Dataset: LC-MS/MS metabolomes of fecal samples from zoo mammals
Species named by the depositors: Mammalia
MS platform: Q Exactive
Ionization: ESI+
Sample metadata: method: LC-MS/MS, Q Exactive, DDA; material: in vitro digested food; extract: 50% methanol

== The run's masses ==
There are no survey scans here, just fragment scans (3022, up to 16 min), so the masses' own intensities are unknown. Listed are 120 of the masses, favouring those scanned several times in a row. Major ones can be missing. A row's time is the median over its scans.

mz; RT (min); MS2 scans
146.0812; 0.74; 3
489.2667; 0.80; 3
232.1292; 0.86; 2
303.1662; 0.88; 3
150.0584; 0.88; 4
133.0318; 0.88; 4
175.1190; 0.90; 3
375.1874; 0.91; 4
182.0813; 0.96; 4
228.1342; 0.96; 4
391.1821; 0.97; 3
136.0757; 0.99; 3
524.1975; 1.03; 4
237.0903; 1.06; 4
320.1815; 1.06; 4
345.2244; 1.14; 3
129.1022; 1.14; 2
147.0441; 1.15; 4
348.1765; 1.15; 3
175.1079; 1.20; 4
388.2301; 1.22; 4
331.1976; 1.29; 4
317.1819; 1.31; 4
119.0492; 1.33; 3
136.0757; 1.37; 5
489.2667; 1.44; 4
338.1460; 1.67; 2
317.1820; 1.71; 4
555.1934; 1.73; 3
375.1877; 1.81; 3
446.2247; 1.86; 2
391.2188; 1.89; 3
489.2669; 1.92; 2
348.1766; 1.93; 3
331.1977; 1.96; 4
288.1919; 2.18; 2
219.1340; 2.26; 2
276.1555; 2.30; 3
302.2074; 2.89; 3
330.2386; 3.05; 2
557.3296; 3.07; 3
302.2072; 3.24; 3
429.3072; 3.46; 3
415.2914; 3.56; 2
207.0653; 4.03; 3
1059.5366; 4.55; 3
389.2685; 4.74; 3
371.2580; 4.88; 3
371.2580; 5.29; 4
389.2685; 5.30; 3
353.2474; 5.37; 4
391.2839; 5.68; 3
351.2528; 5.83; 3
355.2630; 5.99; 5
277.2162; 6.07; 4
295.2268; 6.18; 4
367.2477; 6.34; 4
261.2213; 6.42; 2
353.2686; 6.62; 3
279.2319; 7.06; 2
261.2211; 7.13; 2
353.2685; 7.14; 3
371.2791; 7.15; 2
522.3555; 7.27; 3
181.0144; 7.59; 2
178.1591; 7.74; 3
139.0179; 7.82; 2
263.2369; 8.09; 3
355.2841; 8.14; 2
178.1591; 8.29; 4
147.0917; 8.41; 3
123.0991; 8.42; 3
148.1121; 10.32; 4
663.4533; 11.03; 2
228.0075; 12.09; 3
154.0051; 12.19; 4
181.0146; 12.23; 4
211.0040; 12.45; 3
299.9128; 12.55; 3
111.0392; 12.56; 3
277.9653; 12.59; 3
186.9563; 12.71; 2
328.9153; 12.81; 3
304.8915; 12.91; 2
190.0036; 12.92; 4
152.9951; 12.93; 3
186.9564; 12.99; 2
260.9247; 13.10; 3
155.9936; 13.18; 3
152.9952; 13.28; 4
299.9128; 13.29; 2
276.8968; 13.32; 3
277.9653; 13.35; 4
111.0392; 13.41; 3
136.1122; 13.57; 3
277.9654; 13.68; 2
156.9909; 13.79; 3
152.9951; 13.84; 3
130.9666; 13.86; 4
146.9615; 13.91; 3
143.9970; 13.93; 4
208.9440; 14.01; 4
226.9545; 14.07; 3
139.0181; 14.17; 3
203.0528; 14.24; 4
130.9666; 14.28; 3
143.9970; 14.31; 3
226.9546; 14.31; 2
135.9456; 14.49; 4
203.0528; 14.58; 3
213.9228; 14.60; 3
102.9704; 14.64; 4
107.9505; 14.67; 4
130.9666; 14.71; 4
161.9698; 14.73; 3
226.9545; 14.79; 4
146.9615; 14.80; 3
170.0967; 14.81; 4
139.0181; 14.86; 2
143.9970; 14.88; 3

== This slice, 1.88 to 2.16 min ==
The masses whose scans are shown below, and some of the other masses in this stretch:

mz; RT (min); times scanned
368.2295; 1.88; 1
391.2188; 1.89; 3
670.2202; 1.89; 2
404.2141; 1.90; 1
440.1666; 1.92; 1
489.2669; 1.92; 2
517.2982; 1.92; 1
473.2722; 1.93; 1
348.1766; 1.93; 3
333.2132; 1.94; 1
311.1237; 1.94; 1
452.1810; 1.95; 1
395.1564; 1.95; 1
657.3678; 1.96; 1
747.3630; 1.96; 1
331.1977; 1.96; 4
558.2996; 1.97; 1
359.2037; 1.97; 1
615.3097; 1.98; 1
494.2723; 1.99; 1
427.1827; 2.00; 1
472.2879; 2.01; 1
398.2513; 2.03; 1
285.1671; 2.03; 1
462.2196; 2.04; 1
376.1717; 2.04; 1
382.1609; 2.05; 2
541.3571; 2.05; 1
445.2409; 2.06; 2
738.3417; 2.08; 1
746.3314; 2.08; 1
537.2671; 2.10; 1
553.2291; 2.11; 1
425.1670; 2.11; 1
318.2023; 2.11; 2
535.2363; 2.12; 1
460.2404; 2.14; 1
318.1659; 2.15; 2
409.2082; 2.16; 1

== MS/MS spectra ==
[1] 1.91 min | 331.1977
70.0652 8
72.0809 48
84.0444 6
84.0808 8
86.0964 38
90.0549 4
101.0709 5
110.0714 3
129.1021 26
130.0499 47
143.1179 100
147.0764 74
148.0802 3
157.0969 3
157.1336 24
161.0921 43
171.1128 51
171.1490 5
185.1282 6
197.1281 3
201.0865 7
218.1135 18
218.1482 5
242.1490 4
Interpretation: Likely formula C14H26N4O5 ([M+H]+, ion C14H27N4O5+). Confidence 0.97.
Peaks:
- 70.0652 = C4H8N+
- 72.0809 = C4H10N+
- 84.0444 = C4H6NO+
- 84.0808 = C5H10N+
- 86.0964 = C5H12N+
- 101.0709 = C4H9N2O+
- 129.1021 = C6H13N2O+
- 130.0499 = C5H8NO3+
- 143.1179 = C7H15N2O+ loss of C7H12N2O4
- 147.0764 = C5H11N2O3+ loss of C9H16N2O2
- 157.1336 = C8H17N2O+ loss of C6H10N2O4
- 161.0921 = C6H13N2O3+ loss of C8H14N2O2
- 171.1128 = C8H15N2O2+ loss of C6H12N2O3
- 171.1490 = C9H19N2O+ loss of C5H8N2O4
- 185.1282 = C9H17N2O2+ loss of C5H10N2O3
- 201.0865 = C8H13N2O4+ loss of C6H14N2O
- 218.1135 = C8H16N3O4+ loss of C6H11NO

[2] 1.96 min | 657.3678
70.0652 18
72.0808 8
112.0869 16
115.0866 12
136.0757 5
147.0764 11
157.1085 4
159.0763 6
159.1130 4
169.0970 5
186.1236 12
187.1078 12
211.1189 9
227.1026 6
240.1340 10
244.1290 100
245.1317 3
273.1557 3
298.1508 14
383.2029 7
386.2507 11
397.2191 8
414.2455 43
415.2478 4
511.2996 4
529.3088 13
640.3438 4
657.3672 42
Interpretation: By mass alone: 159.0763 C6H11N2O3+, 147.0764 C5H11N2O3+, 115.0866 C5H11N2O+, 112.0869 C5H10N3+, 72.0808 C4H10N+, 70.0652 C4H8N+. Often a marker: 70.0652 (proline immonium); isomers are possible. Ranked ion formulas (unconfirmed): C35H53N4O6S+, score 0.31; C29H54N4NaO11+, score 0.09.

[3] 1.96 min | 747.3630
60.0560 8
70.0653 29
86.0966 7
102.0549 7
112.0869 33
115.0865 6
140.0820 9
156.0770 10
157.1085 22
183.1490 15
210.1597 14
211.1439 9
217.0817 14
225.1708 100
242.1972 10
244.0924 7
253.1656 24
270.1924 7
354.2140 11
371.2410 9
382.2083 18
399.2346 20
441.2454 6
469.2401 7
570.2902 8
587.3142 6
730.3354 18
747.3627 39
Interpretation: Mass differences fit NH3 to 730.3354. By mass alone: 157.1085 C6H13N4O+, 156.0770 C6H10N3O2+, 140.0820 C6H10N3O+, 115.0865 C5H11N2O+, 112.0869 C5H10N3+, 102.0549 C4H8NO2+, 86.0966 C5H12N+, 70.0653 C4H8N+. Often a marker: 70.0653 (proline immonium); isomers are possible. Ranked ion formulas (unconfirmed): C37H55N4O10S+, score 0.26; C40H52ClN6O6+, score 0.11.

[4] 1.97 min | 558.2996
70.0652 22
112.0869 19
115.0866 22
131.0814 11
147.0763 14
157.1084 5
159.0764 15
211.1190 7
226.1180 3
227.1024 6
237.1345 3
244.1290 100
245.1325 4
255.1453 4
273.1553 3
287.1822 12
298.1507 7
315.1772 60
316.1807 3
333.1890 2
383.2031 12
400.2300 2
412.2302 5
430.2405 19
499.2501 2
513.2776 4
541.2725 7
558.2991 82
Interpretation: Likely formula C22H39N9O8 ([M+H]+, ion C22H40N9O8+). Confidence 0.72.
Peaks:
- 70.0652 = C4H8N+
- 112.0869 = C5H10N3+
- 115.0866 = C5H11N2O+
- 131.0814 = C5H11N2O2+
- 147.0763 = C5H11N2O3+
- 157.1084 = C6H13N4O+
- 159.0764 = C6H11N2O3+
- 211.1190 = C9H15N4O2+
- 227.1024 = C10H15N2O4+
- 244.1290 = C10H18N3O4+
- 255.1453 = C11H19N4O3+
- 287.1822 = C11H23N6O3+
- 298.1507 = C12H20N5O4+
- 383.2031 = C16H27N6O5+ loss of C6H13N3O3
- 412.2302 = C17H30N7O5+ loss of C5H10N2O3
- 430.2405 = C17H32N7O6+ loss of C5H8N2O2
- 541.2725 = C22H37N8O8+ loss of NH3
- 558.2991 = C22H40N9O8+ (precursor)

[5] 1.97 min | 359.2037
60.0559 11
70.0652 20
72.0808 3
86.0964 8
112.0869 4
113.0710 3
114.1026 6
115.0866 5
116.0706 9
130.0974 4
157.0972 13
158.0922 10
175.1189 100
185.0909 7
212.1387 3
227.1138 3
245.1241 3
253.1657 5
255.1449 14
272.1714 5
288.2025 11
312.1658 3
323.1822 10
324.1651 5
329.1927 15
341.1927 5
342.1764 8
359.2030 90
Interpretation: Tentatively Ser-Pro-Arg, NC(N)=NCCCC(NC(=O)C1CCCN1C(=O)C(N)CO)C(=O)O or a related isomer (C14H26N6O5, [M+H]+). Confidence 0.61. Likely class: Polypeptides.
Peaks:
- 70.0652 = C4H8N+
- 86.0964 = C5H12N+
- 112.0869 = C5H10N3+
- 114.1026 = C5H12N3+
- 115.0866 = C5H11N2O+
- 116.0706 = C5H10NO2+
- 130.0974 = C5H12N3O+
- 157.0972 = C7H13N2O2+
- 158.0922 = C6H12N3O2+
- 175.1189 = C6H15N4O2+ loss of C8H12N2O3
- 253.1657 = C12H21N4O2+ loss of C2H6N2O3
- 255.1449 = C11H19N4O3+ loss of C3H8N2O2
- 272.1714 = C11H22N5O3+ loss of C3H5NO2
- 288.2025 = C12H26N5O3+ loss of C2HNO2
- 323.1822 = C14H23N6O3+ loss of 2 H2O
- 329.1927 = C13H25N6O4+ loss of CH2O
- 341.1927 = C14H25N6O4+ loss of H2O
- 342.1764 = C14H24N5O5+ loss of NH3
- 359.2030 = C14H27N6O5+ (precursor)

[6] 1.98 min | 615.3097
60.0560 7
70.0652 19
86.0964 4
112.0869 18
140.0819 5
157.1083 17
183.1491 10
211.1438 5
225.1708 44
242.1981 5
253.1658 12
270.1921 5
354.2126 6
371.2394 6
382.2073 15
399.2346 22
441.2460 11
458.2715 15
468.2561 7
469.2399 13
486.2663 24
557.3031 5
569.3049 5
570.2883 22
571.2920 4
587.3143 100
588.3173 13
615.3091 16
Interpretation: Mass differences fit CO to 587.3143, CH3NO to 570.2883, C5H7NO3 to 486.2663. Ranked ion formulas (unconfirmed): C25H43N8O10+, score 0.58. The first would be C25H42N8O10 as [M+H]+. Assuming C25H43N8O10+: assigned product ions: 587.3143 C24H43N8O9+, 570.2883 C24H40N7O9+, 569.3049 C24H41N8O8+, 557.3031 C23H41N8O8+, 486.2663 C20H36N7O7+, 469.2399 C20H33N6O7+, 441.2460 C19H33N6O6+, 270.1921 C12H24N5O2+, 253.1658 C12H21N4O2+, 242.1981 C11H24N5O+, 225.1708 C11H21N4O+, 211.1438 C11H19N2O2+, 183.1491 C10H19N2O+, 157.1083 C6H13N4O+, 140.0819 C6H10N3O+, 112.0869 C5H10N3+, 70.0652 C4H8N+.

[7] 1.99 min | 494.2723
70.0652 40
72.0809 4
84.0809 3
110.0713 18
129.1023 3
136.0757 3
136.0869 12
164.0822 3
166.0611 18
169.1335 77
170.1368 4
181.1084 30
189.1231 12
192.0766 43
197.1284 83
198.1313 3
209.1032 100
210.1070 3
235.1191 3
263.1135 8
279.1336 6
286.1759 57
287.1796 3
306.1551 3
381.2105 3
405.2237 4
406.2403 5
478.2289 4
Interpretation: Best ion formula, uncertain: C22H36N7O6+. Confidence 0.56.
Peaks:
- 70.0652 = C4H8N+
- 72.0809 = C4H10N+
- 110.0713 = C5H8N3+
- 136.0869 = C7H10N3+
- 166.0611 = C7H8N3O2+
- 169.1335 = C9H17N2O+
- 181.1084 = C8H13N4O+
- 189.1231 = C8H17N2O3+
- 192.0766 = C9H10N3O2+
- 197.1284 = C10H17N2O2+
- 209.1032 = C9H13N4O2+
- 263.1135 = C12H15N4O3+
- 279.1336 = C14H19N2O4+
- 286.1759 = C13H24N3O4+
- 405.2237 = C19H29N6O4+ loss of C3H7NO2
- 406.2403 = C15H32N7O6+ loss of C7H4

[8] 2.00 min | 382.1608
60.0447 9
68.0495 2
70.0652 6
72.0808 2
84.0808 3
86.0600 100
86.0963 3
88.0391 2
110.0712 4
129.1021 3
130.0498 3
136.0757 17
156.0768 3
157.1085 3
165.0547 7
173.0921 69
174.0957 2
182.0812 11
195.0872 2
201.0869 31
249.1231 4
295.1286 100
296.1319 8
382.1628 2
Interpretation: Likely formula C17H23N3O7 ([M+H]+, ion C17H24N3O7+). Confidence 1.00.
Peaks:
- 60.0447 = C2H6NO+
- 70.0652 = C4H8N+
- 86.0600 = C4H8NO+
- 110.0712 = C5H8N3+
- 136.0757 = C8H10NO+
- 165.0547 = C9H9O3+
- 173.0921 = C7H13N2O3+
- 182.0812 = C9H12NO3+
- 201.0869 = C8H13N2O4+ loss of C9H11NO3
- 249.1231 = C13H17N2O3+ loss of C4H7NO4
- 295.1286 = C14H19N2O5+ loss of C3H5NO2
- 382.1628 = C17H24N3O7+ (precursor)
Chance of each structure for C17H23N3O7 [M+H]+:
- 0.21 NC(CO)C(=O)N1CC(O)CC1C(=O)NC(Cc1ccc(O)cc1)C(=O)O (in silico)
- 0.79 none of these

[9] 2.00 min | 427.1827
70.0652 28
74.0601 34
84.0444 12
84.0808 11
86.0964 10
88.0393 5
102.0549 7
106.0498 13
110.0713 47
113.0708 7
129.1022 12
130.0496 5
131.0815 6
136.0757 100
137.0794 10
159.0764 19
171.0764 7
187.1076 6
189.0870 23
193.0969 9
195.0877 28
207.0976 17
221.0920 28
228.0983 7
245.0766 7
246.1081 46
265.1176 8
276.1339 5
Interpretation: Best ion formula, uncertain: C18H27N4O8+. Confidence 0.63. Likely class: Polypeptides.
Peaks:
- 70.0652 = C4H8N+
- 74.0601 = C3H8NO+
- 84.0444 = C4H6NO+
- 84.0808 = C5H10N+
- 86.0964 = C5H12N+
- 88.0393 = C3H6NO2+
- 102.0549 = C4H8NO2+
- 106.0498 = C3H8NO3+
- 110.0713 = C5H8N3+
- 113.0708 = C5H9N2O+
- 129.1022 = C6H13N2O+
- 130.0496 = C5H8NO3+
- 131.0815 = C5H11N2O2+
- 136.0757 = C8H10NO+
- 159.0764 = C6H11N2O3+
- 171.0764 = C7H11N2O3+
- 187.1076 = C8H15N2O3+
- 189.0870 = C7H13N2O4+
- 193.0969 = C10H13N2O2+
- 195.0877 = C8H11N4O2+
- 207.0976 = C7H15N2O5+
- 221.0920 = C11H13N2O3+
- 228.0983 = C9H14N3O4+ loss of C9H13NO4
- 245.0766 = C9H13N2O6+ loss of C9H14N2O2
- 246.1081 = C9H16N3O5+ loss of C9H11NO3
- 265.1176 = C13H17N2O4+ loss of C5H10N2O4
- 276.1339 = C14H18N3O3+ loss of C4H9NO5

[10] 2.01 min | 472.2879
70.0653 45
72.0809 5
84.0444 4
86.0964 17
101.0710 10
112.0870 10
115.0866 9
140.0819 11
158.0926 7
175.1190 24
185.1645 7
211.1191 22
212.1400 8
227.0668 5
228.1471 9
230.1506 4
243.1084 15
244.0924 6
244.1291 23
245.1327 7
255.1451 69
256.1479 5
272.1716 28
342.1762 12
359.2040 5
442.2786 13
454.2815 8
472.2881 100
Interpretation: Likely formula C20H37N7O6 ([M+H]+, ion C20H38N7O6+). Confidence 0.99.
Peaks:
- 70.0653 = C4H8N+
- 72.0809 = C4H10N+
- 84.0444 = C4H6NO+
- 86.0964 = C5H12N+
- 101.0710 = C4H9N2O+
- 112.0870 = C5H10N3+
- 115.0866 = C5H11N2O+
- 140.0819 = C6H10N3O+
- 158.0926 = C6H12N3O2+
- 175.1190 = C6H15N4O2+
- 185.1645 = C10H21N2O+
- 211.1191 = C9H15N4O2+
- 212.1400 = C10H18N3O2+
- 230.1506 = C10H20N3O3+
- 243.1084 = C9H15N4O4+
- 244.0924 = C9H14N3O5+
- 244.1291 = C10H18N3O4+
- 255.1451 = C11H19N4O3+
- 272.1716 = C11H22N5O3+
- 342.1762 = C14H24N5O5+ loss of C6H14N2O
- 359.2040 = C14H27N6O5+ loss of C6H11NO
- 442.2786 = C19H36N7O5+ loss of CH2O
- 472.2881 = C20H38N7O6+ (precursor)
Chance of each structure for C20H37N7O6 [M+H]+:
- 0.06 CCC(C)C(N)C(=O)NC(CO)C(=O)N1CCCC1C(=O)NC(CCCNC(=N)N)C(=O)O (in silico)
- 0.04 CC(C)CC(N)C(=O)NC(CO)C(=O)N1CCCC1C(=O)NC(CCCNC(=N)N)C(=O)O (in silico)
- 0.90 none of these

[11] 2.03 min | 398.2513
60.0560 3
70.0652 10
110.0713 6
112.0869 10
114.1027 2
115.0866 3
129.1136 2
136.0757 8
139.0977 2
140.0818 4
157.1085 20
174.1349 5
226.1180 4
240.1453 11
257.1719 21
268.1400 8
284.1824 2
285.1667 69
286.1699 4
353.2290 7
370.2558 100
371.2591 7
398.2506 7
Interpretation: Best ion formula, uncertain: C17H32N7O4+. Another ion of the same compound would help confirm this. Confidence 0.59.
Peaks:
- 70.0652 = C4H8N+
- 110.0713 = C5H8N3+
- 112.0869 = C5H10N3+
- 136.0757 = C8H10NO+
- 157.1085 = C6H13N4O+
- 174.1349 = C6H16N5O+
- 226.1180 = C10H16N3O3+ loss of C7H16N4O
- 240.1453 = C10H18N5O2+ loss of C7H14N2O2
- 257.1719 = C10H21N6O2+ loss of C7H11NO2
- 268.1400 = C11H18N5O3+ loss of C6H14N2O
- 285.1667 = C11H21N6O3+ loss of C6H11NO
- 353.2290 = C16H29N6O3+ loss of CH3NO
- 370.2558 = C16H32N7O3+ loss of CO
- 398.2506 = C17H32N7O4+ (precursor)

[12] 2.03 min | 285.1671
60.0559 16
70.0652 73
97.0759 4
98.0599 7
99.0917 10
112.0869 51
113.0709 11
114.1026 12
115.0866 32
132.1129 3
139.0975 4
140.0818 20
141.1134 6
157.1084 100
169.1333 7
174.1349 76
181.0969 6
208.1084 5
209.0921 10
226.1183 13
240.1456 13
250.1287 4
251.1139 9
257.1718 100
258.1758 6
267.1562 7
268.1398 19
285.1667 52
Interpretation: Level 4: C11H21N6O3+.
Peaks:
- 70.0652 = C4H8N+
- 98.0599 = C5H8NO+ loss of C6H13N5O2
- 99.0917 = C5H11N2+ loss of C6H10N4O3
- 112.0869 = C5H10N3+ loss of C6H11N3O3
- 113.0709 = C5H9N2O+ loss of C6H12N4O2
- 114.1026 = C5H12N3+ loss of C6H9N3O3
- 115.0866 = C5H11N2O+ loss of C6H10N4O2
- 140.0818 = C6H10N3O+ loss of C5H11N3O2
- 141.1134 = C6H13N4+ loss of C5H8N2O3
- 157.1084 = C6H13N4O+ loss of C5H8N2O2
- 169.1333 = C9H17N2O+ loss of C2H4N4O2
- 174.1349 = C6H16N5O+ loss of C5H5NO2
- 181.0969 = C9H13N2O2+ loss of C2H8N4O
- 208.1084 = C10H14N3O2+ loss of CH7N3O
- 226.1183 = C10H16N3O3+ loss of CH5N3
- 240.1456 = C10H18N5O2+ loss of CH3NO
- 257.1718 = C10H21N6O2+ loss of CO
- 267.1562 = C11H19N6O2+ loss of H2O
- 268.1398 = C11H18N5O3+ loss of NH3
- 285.1667 = C11H21N6O3+ (precursor)

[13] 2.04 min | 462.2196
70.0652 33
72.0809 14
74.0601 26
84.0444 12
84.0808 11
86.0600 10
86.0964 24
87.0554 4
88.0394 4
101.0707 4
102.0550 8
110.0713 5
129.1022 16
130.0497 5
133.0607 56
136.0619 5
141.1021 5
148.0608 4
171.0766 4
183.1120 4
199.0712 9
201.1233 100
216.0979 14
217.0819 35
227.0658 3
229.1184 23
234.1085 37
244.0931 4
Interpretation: Best ion formula, uncertain: C18H32N5O9+. Confidence 0.59.
Peaks:
- 70.0652 = C4H8N+
- 72.0809 = C4H10N+
- 74.0601 = C3H8NO+
- 84.0444 = C4H6NO+
- 84.0808 = C5H10N+
- 86.0600 = C4H8NO+
- 86.0964 = C5H12N+
- 87.0554 = C3H7N2O+
- 102.0550 = C4H8NO2+
- 110.0713 = C5H8N3+
- 129.1022 = C6H13N2O+
- 130.0497 = C5H8NO3+
- 133.0607 = C4H9N2O3+
- 136.0619 = C5H6N5+
- 141.1021 = C7H13N2O+
- 183.1120 = C9H15N2O2+
- 199.0712 = C8H11N2O4+
- 201.1233 = C9H17N2O3+
- 216.0979 = C8H14N3O4+
- 217.0819 = C8H13N2O5+
- 229.1184 = C10H17N2O4+
- 234.1085 = C8H16N3O5+

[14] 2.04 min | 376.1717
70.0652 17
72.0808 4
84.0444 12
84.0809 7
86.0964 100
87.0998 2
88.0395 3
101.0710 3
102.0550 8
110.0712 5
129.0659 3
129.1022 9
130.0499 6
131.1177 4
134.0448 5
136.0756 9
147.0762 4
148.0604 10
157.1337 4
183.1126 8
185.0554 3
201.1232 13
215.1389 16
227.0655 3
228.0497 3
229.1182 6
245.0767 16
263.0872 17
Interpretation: Tentatively Ile-Glu-Asp, CCC(C)C(N)C(=O)NC(CCC(=O)O)C(=O)NC(CC(=O)O)C(=O)O or a related isomer (C15H25N3O8, [M+H]+). Confidence 0.52.
Peaks:
- 70.0652 = C4H8N+
- 84.0444 = C4H6NO+
- 84.0809 = C5H10N+
- 86.0964 = C5H12N+
- 102.0550 = C4H8NO2+
- 110.0712 = C5H8N3+
- 129.1022 = C6H13N2O+
- 130.0499 = C5H8NO3+
- 134.0448 = C4H8NO4+
- 136.0756 = C8H10NO+
- 148.0604 = C5H10NO4+
- 183.1126 = C9H15N2O2+ loss of C6H11NO6
- 201.1232 = C9H17N2O3+ loss of C6H9NO5
- 215.1389 = C10H19N2O3+ loss of C5H7NO5
- 229.1182 = C10H17N2O4+ loss of C5H9NO4
- 245.0767 = C9H13N2O6+ loss of C6H13NO2
- 263.0872 = C9H15N2O7+ loss of C6H11NO
Chance of each structure for C15H25N3O8 [M+H]+:
- 0.33 Ile-Glu-Asp, CCC(C)C(N)C(=O)NC(CCC(=O)O)C(=O)NC(CC(=O)O)C(=O)O
- 0.05 Leu-Glu-Asp, CC(C)CC(N)C(=O)NC(CCC(=O)O)C(=O)NC(CC(=O)O)C(=O)O
- 0.62 none of these

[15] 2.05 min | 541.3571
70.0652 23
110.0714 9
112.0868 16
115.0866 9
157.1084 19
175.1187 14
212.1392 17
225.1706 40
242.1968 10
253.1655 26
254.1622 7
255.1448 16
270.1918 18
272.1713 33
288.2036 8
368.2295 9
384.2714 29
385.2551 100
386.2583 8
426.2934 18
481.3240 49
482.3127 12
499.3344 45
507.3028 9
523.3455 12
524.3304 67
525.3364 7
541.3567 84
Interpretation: Best ion formula, uncertain: C23H45N10O5+. Confidence 0.80.
Peaks:
- 70.0652 = C4H8N+
- 110.0714 = C5H8N3+
- 112.0868 = C5H10N3+
- 115.0866 = C5H11N2O+
- 157.1084 = C6H13N4O+
- 175.1187 = C6H15N4O2+
- 212.1392 = C10H18N3O2+
- 225.1706 = C11H21N4O+
- 242.1968 = C11H24N5O+
- 253.1655 = C12H21N4O2+
- 255.1448 = C11H19N4O3+
- 270.1918 = C12H24N5O2+
- 272.1713 = C11H22N5O3+
- 288.2036 = C12H26N5O3+
- 368.2295 = C17H30N5O4+ loss of C6H15N5O
- 384.2714 = C17H34N7O3+ loss of C6H11N3O2
- 385.2551 = C17H33N6O4+ loss of C6H12N4O
- 426.2934 = C18H36N9O3+ loss of C5H9NO2
- 481.3240 = C22H41N8O4+ loss of CH4N2O
- 499.3344 = C22H43N8O5+ loss of CH2N2
- 523.3455 = C23H43N10O4+ loss of H2O
- 524.3304 = C23H42N9O5+ loss of NH3
- 541.3567 = C23H45N10O5+ (precursor)

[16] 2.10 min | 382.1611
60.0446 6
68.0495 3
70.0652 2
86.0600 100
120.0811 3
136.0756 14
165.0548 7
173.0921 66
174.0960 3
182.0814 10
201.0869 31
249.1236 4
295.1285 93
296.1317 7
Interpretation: Likely formula C17H23N3O7 ([M+H]+, ion C17H24N3O7+). Confidence 1.00.
Peaks:
- 60.0446 = C2H6NO+
- 86.0600 = C4H8NO+
- 136.0756 = C8H10NO+
- 165.0548 = C9H9O3+
- 173.0921 = C7H13N2O3+
- 182.0814 = C9H12NO3+
- 201.0869 = C8H13N2O4+ loss of C9H11NO3
- 295.1285 = C14H19N2O5+ loss of C3H5NO2
Chance of each structure for C17H23N3O7 [M+H]+:
- 0.21 NC(CO)C(=O)N1CC(O)CC1C(=O)NC(Cc1ccc(O)cc1)C(=O)O (in silico)
- 0.79 none of these

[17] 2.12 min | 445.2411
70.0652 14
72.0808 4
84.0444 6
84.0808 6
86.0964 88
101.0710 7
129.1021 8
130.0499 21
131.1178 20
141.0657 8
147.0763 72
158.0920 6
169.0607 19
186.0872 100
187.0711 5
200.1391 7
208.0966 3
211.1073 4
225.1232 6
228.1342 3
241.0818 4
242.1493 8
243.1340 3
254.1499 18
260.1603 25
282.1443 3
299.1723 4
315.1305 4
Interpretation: Likely formula C18H32N6O7 ([M+H]+, ion C18H33N6O7+). Confidence 0.98.
Peaks:
- 70.0652 = C4H8N+
- 84.0444 = C4H6NO+
- 84.0808 = C5H10N+
- 86.0964 = C5H12N+
- 101.0710 = C4H9N2O+
- 129.1021 = C6H13N2O+
- 130.0499 = C5H8NO3+
- 131.1178 = C6H15N2O+
- 141.0657 = C6H9N2O2+
- 147.0763 = C5H11N2O3+
- 158.0920 = C6H12N3O2+
- 169.0607 = C7H9N2O3+
- 186.0872 = C7H12N3O3+
- 187.0711 = C7H11N2O4+
- 200.1391 = C9H18N3O2+
- 225.1232 = C11H17N2O3+
- 241.0818 = C10H13N2O5+
- 242.1493 = C11H20N3O3+
- 254.1499 = C12H20N3O3+ loss of C6H13N3O4
- 260.1603 = C11H22N3O4+ loss of C7H11N3O3
- 299.1723 = C13H23N4O4+ loss of C5H10N2O3
- 315.1305 = C12H19N4O6+ loss of C6H14N2O

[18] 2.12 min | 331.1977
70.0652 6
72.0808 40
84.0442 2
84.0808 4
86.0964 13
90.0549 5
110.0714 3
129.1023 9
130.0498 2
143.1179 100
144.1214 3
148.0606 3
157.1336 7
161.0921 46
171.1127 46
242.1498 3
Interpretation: Likely formula C14H26N4O5 ([M+H]+, ion C14H27N4O5+). Confidence 0.98.
Peaks:
- 70.0652 = C4H8N+
- 72.0808 = C4H10N+
- 84.0808 = C5H10N+
- 86.0964 = C5H12N+
- 90.0549 = C3H8NO2+
- 129.1023 = C6H13N2O+
- 143.1179 = C7H15N2O+ loss of C7H12N2O4
- 157.1336 = C8H17N2O+ loss of C6H10N2O4
- 161.0921 = C6H13N2O3+ loss of C8H14N2O2
- 171.1127 = C8H15N2O2+ loss of C6H12N2O3
Chance of each structure for C14H26N4O5 [M+H]+:
- 0.20 CC(N)C(=O)NC(C(=O)NC(C)C(=O)NC(C)C(=O)O)C(C)C (in silico)
- 0.03 CC(NC(=O)C(C)NC(=O)C(C)NC(=O)C(N)C(C)C)C(=O)O (in silico)
- 0.77 none of these

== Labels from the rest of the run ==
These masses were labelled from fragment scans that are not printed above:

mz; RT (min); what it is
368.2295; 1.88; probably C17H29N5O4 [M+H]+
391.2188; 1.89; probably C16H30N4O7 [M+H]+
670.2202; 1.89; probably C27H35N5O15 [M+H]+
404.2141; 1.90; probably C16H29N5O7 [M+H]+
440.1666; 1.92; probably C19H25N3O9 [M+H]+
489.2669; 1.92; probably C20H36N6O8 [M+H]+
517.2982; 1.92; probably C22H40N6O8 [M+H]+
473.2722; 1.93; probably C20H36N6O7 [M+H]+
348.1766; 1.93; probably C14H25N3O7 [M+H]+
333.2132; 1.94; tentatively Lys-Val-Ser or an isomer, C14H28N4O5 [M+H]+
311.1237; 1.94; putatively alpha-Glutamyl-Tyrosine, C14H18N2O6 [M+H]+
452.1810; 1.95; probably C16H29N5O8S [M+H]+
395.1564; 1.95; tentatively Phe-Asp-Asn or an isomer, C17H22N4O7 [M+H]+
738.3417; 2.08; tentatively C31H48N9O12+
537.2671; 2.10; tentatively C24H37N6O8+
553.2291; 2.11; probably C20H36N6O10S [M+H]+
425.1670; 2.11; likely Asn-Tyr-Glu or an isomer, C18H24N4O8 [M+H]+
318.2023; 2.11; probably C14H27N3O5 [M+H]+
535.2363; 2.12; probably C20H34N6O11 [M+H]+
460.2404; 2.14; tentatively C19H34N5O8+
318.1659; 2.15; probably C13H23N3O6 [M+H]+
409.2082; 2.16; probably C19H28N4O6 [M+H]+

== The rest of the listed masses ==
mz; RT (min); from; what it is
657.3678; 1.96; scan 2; unlabelled
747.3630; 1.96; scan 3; unlabelled
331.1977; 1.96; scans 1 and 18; probably C14H26N4O5 [M+H]+
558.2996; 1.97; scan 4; probably C22H39N9O8 [M+H]+
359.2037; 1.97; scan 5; tentatively Ser-Pro-Arg or an isomer, C14H26N6O5 [M+H]+
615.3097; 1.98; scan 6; unlabelled
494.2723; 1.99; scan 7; tentatively C22H36N7O6+
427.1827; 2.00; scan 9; tentatively C18H27N4O8+
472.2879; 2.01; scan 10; probably C20H37N7O6 [M+H]+
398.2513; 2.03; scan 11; tentatively C17H32N7O4+
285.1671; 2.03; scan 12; C11H21N6O3+
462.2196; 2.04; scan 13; tentatively C18H32N5O9+
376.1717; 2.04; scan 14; tentatively Ile-Glu-Asp or an isomer, C15H25N3O8 [M+H]+
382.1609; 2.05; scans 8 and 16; probably C17H23N3O7 [M+H]+
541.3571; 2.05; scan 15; tentatively C23H45N10O5+
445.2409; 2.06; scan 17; probably C18H32N6O7 [M+H]+
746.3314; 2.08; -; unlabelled